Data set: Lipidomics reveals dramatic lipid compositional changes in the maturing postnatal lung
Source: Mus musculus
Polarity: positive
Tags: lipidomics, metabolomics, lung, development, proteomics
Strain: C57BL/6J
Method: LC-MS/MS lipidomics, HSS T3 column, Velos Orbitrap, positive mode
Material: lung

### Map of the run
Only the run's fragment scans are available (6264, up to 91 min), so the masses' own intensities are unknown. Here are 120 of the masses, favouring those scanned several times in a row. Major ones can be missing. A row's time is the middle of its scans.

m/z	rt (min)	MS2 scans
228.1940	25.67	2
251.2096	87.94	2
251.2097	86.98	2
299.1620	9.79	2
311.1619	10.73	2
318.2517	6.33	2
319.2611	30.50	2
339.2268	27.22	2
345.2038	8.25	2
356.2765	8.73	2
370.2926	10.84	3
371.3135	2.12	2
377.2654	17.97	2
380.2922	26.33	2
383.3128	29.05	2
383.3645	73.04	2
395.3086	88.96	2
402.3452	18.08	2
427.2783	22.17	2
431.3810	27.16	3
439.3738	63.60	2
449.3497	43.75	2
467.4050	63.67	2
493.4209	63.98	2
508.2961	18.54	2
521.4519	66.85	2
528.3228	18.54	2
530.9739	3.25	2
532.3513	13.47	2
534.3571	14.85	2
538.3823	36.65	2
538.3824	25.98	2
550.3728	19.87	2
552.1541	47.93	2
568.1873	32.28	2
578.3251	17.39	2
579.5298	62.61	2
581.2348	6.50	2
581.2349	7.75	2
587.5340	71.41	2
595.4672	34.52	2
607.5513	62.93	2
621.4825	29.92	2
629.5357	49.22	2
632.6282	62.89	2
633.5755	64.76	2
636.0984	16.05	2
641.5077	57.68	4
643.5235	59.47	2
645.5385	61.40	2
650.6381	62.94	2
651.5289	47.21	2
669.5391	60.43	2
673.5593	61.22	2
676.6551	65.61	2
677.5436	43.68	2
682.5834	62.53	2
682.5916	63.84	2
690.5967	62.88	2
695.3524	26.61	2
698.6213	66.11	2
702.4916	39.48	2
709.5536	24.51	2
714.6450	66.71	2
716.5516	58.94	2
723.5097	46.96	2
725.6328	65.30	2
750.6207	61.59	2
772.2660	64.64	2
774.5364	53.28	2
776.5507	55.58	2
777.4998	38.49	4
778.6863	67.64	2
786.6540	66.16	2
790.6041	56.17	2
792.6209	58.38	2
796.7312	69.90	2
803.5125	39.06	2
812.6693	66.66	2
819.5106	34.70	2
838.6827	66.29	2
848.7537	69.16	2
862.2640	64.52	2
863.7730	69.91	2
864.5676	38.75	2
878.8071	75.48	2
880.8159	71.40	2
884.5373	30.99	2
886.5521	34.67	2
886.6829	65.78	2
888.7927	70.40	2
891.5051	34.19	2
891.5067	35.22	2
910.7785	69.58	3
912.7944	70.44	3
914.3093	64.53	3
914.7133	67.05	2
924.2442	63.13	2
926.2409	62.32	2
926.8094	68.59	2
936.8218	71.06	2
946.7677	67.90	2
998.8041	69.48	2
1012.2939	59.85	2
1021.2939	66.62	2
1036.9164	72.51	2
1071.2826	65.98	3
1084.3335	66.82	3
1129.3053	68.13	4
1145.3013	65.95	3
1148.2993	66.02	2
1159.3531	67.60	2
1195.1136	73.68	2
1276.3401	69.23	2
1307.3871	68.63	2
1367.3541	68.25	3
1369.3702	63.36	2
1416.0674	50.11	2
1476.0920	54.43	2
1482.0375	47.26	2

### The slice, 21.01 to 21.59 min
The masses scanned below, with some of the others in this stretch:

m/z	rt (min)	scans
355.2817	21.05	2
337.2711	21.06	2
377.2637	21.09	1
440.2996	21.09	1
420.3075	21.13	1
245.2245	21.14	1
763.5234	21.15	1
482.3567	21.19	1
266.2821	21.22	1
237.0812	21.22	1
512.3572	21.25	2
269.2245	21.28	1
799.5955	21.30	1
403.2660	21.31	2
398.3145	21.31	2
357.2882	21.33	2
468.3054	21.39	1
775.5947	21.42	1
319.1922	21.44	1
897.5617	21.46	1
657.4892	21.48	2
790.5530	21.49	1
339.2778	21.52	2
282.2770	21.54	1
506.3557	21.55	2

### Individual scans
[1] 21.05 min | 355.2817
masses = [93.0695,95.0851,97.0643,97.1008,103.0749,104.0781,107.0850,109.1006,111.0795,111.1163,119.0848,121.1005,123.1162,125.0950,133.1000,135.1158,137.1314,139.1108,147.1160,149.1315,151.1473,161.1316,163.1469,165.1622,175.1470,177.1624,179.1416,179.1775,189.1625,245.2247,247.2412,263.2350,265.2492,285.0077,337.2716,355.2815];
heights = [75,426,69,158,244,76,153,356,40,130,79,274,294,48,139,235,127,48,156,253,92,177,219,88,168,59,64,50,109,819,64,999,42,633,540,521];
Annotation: Lipid MG 18:2 (C21H38O4, [M+H]+), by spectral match. Belongs to monoacylglycerol.
Fragment ions: 93.0695 C7H9+ | 95.0851 C7H11+ | 97.0643 C6H9O+ | 97.1008 C7H13+ | 107.0850 C8H11+ | 109.1006 C8H13+ | 111.0795 C7H11O+ | 111.1163 C8H15+ | 119.0848 C9H11+ | 121.1005 C9H13+ | 123.1162 C9H15+ | 133.1000 C10H13+ | 135.1158 C10H15+ | 137.1314 C10H17+ | 147.1160 C11H15+ | 149.1315 C11H17+ | 151.1473 C11H19+ | 161.1316 C12H17+ | 163.1469 C12H19+ (loss of C9H20O4) | 165.1622 C12H21+ (loss of C9H18O4) | 175.1470 C13H19+ | 177.1624 C13H21+ (loss of C8H18O4) | 179.1416 C12H19O+ (loss of C9H20O3) | 179.1775 C13H23+ (loss of C8H16O4) | 189.1625 C14H21+ | 245.2247 C18H29+ | 247.2412 C18H31+ (loss of C3H8O4) | 263.2350 C18H31O+ (loss of C3H8O3) | 337.2716 C21H37O3+ (loss of H2O) | 355.2815 C21H39O4+ precursor

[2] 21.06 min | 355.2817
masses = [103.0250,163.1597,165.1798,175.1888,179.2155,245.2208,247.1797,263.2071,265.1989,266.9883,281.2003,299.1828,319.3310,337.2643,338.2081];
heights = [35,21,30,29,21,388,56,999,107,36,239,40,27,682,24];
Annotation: Ion formula C21H39O4+; adduct and structure open. This scan alone may not settle the call. Some main peaks are unassigned, so the spectrum may be mixed.

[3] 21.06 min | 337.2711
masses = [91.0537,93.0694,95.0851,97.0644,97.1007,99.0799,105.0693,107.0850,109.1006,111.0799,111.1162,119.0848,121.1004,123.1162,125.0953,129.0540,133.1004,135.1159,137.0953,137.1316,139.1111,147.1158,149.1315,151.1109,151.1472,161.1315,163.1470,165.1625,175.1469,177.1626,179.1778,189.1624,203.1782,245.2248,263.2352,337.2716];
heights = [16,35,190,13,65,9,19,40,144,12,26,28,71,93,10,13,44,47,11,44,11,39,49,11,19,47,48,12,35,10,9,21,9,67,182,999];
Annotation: Ion formula C21H37O3+; adduct and structure open.
Fragment ions: 91.0537 C7H7+ | 93.0694 C7H9+ | 95.0851 C7H11+ | 97.0644 C6H9O+ | 97.1007 C7H13+ | 99.0799 C6H11O+ | 105.0693 C8H9+ | 107.0850 C8H11+ | 109.1006 C8H13+ | 111.0799 C7H11O+ | 111.1162 C8H15+ | 119.0848 C9H11+ | 121.1004 C9H13+ | 123.1162 C9H15+ | 125.0953 C8H13O+ | 129.0540 C6H9O3+ | 133.1004 C10H13+ | 135.1159 C10H15+ | 137.0953 C9H13O+ | 137.1316 C10H17+ | 139.1111 C9H15O+ (loss of C12H22O2) | 147.1158 C11H15+ (loss of C10H22O3) | 149.1315 C11H17+ (loss of C10H20O3) | 151.1109 C10H15O+ (loss of C11H22O2) | 151.1472 C11H19+ (loss of C10H18O3) | 161.1315 C12H17+ (loss of C9H20O3) | 163.1470 C12H19+ (loss of C9H18O3) | 165.1625 C12H21+ (loss of C9H16O3) | 175.1469 C13H19+ (loss of C8H18O3) | 177.1626 C13H21+ (loss of C8H16O3) | 179.1778 C13H23+ (loss of C8H14O3) | 189.1624 C14H21+ (loss of C7H16O3) | 203.1782 C15H23+ (loss of C6H14O3) | 245.2248 C18H29+ (loss of C3H8O3) | 263.2352 C18H31O+ (loss of C3H6O2) | 337.2716 C21H37O3+ precursor

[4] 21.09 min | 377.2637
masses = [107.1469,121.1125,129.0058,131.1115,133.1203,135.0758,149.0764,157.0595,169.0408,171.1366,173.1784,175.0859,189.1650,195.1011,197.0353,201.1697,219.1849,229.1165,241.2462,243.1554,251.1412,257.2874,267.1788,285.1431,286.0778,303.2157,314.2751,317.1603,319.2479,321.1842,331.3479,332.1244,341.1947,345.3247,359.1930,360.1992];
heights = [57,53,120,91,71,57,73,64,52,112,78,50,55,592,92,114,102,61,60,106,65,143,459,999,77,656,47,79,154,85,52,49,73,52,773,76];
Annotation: Appears at about the same time as scan 1, and together they fit one molecule, C21H38O4, as [M+H]+ there and [M+Na]+ here. So this ion is probably C21H38NaO4+.

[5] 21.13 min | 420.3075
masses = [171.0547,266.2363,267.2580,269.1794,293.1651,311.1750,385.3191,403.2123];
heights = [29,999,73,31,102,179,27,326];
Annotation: Ion formula probably C25H42NO4+. This scan alone may not settle the call. Some main peaks are unassigned, so the spectrum may be mixed.

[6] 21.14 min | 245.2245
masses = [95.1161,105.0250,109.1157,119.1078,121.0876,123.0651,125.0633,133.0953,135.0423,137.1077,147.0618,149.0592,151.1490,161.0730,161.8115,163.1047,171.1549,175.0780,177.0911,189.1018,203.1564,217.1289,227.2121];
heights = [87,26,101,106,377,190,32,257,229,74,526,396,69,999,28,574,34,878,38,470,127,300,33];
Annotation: Ion formula C18H29+; adduct and structure open. This scan alone may not settle the call. Some main peaks are unassigned, so the spectrum may be mixed.

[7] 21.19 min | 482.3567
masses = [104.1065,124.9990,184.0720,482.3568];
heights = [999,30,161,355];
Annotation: Likely the lipid LPC O-16:0 (C24H52NO6P, [M+H]+).
Fragment ions: 104.1065 C5H14NO+ | 184.0720 C5H15NO4P+ | 482.3568 C24H53NO6P+ precursor

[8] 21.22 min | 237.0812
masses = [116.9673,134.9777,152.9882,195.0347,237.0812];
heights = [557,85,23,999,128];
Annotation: Reads as inorganic or metal-containing ion.

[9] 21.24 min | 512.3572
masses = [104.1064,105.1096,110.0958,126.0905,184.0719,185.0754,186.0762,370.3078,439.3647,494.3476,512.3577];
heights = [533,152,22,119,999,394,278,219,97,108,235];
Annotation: Losses from the precursor: H2O to 494.3476. Small ions: 126.0905 C7H12NO+, 104.1064 C5H14NO+. Often a marker: 104.1064 (choline); isomers are possible.

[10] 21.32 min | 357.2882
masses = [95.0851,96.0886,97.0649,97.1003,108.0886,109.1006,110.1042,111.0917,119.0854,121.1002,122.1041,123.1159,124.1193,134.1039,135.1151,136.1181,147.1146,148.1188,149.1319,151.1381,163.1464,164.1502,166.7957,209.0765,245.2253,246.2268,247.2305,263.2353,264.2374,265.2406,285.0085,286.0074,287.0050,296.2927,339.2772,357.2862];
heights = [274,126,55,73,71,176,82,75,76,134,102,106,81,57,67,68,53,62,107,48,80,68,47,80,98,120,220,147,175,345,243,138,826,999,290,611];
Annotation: Small ions: 163.1464 C12H19+, 149.1319 C11H17+, 123.1159 C9H15+, 121.1002 C9H13+, 119.0854 C9H11+, 111.0917 C6H11N2+, 109.1006 C8H13+, 97.1003 C7H13+, 97.0649 C6H9O+, 95.0851 C7H11+.

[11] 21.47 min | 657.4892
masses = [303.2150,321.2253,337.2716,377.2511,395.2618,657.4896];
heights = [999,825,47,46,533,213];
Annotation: Ranked ion formulas (unconfirmed): C37H69O9+, score 0.87; C38H65N4O5+, score 0.13. If right, neutral C37H68O9, [M+H]+. Under C37H69O9+: fragments: 395.2618 C19H39O8+, 377.2511 C19H37O7+, 337.2716 C21H37O3+, 321.2253 C16H33O6+, 303.2150 C16H31O5+.

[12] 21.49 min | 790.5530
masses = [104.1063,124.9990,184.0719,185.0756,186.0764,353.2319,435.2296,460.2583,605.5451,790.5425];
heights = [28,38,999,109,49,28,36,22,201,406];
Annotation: Ion C42H81NO10P+, likely [M+H]+ of C42H80NO10P; structure open. Class: Glycerophospholipids.
Fragment ions: 184.0719 C5H15NO4P+ | 605.5451 C39H73O4+ (loss of C3H8NO6P)

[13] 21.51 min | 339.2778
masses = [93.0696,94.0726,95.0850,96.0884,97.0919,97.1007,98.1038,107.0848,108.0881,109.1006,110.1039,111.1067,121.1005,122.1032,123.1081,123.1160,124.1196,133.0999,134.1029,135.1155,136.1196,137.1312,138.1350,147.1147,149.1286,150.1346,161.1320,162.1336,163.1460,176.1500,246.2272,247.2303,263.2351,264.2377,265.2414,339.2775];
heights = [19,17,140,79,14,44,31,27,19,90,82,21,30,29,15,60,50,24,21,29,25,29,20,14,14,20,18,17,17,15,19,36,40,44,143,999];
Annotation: Small ions: 161.1320 C12H17+, 137.1312 C10H17+, 135.1155 C10H15+, 133.0999 C10H13+, 123.1160 C9H15+, 121.1005 C9H13+, 109.1006 C8H13+, 107.0848 C8H11+, 97.1007 C7H13+, 95.0850 C7H11+, 93.0696 C7H9+.

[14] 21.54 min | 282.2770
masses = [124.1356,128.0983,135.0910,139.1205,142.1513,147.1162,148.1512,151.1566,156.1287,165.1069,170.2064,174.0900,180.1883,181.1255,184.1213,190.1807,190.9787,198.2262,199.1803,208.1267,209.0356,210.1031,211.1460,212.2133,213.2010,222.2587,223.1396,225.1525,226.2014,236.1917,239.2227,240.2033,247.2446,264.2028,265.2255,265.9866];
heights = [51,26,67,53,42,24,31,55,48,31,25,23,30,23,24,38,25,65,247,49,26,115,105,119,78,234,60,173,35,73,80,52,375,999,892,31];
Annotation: Ion formula probably C18H36NO+. Some main peaks are unassigned, so the spectrum may be mixed.

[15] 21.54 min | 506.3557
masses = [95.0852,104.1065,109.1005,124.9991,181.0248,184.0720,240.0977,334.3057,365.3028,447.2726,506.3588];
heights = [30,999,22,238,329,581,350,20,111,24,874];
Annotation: Ion C26H53NO6P+, likely [M+H]+ of C26H52NO6P; structure open. Class: Glycerophospholipids.
Fragment ions: 104.1065 C5H14NO+ | 124.9991 C2H6O4P+ | 181.0248 C5H10O5P+ | 184.0720 C5H15NO4P+ | 240.0977 C8H19NO5P+ | 365.3028 C23H41O3+ | 506.3588 C26H53NO6P+ precursor

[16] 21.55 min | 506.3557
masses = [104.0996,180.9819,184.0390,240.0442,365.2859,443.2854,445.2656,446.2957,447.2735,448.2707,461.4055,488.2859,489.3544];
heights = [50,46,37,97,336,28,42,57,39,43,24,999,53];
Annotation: Ion formula C26H53NO6P+; adduct and structure open. This scan alone may not settle the call. Some main peaks are unassigned, so the spectrum may be mixed.

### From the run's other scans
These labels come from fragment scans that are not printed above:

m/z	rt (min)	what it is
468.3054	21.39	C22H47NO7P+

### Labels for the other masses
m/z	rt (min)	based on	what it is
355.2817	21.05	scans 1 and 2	putatively MG 18:2, C21H38O4 [M+H]+
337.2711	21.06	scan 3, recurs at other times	C21H37O3+ (perhaps background, or a peak's tail)
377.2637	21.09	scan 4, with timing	probably [M+Na]+ of the molecule that gives 355.2817 (putatively MG 18:2)
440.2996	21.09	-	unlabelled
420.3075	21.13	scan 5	tentatively C25H42NO4+ (the spectrum may be mixed)
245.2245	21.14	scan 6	probably C18H29+ (the spectrum may be mixed)
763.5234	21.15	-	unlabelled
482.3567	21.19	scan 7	likely LPC O-16:0, C24H52NO6P [M+H]+
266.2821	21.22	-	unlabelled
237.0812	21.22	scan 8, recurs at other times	probably an inorganic or metal-containing ion (perhaps background, or a peak's tail)
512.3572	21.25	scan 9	unlabelled
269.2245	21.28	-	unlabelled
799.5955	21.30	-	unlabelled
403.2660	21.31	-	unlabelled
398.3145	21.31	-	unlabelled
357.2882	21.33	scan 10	unlabelled
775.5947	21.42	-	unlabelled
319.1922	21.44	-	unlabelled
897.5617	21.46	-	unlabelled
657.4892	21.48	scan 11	unlabelled
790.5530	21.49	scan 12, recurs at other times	probably C42H80NO10P [M+H]+ (perhaps background, or a peak's tail)
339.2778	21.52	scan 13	unlabelled
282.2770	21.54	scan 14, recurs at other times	tentatively C18H36NO+ (the spectrum may be mixed) (perhaps background, or a peak's tail)
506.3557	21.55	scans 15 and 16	probably C26H52NO6P [M+H]+

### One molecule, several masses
- At 21.05 min, 2 masses probably come from one molecule, putatively MG 18:2 (C21H38O4): 355.2817 [M+H]+ and 377.2637 [M+Na]+.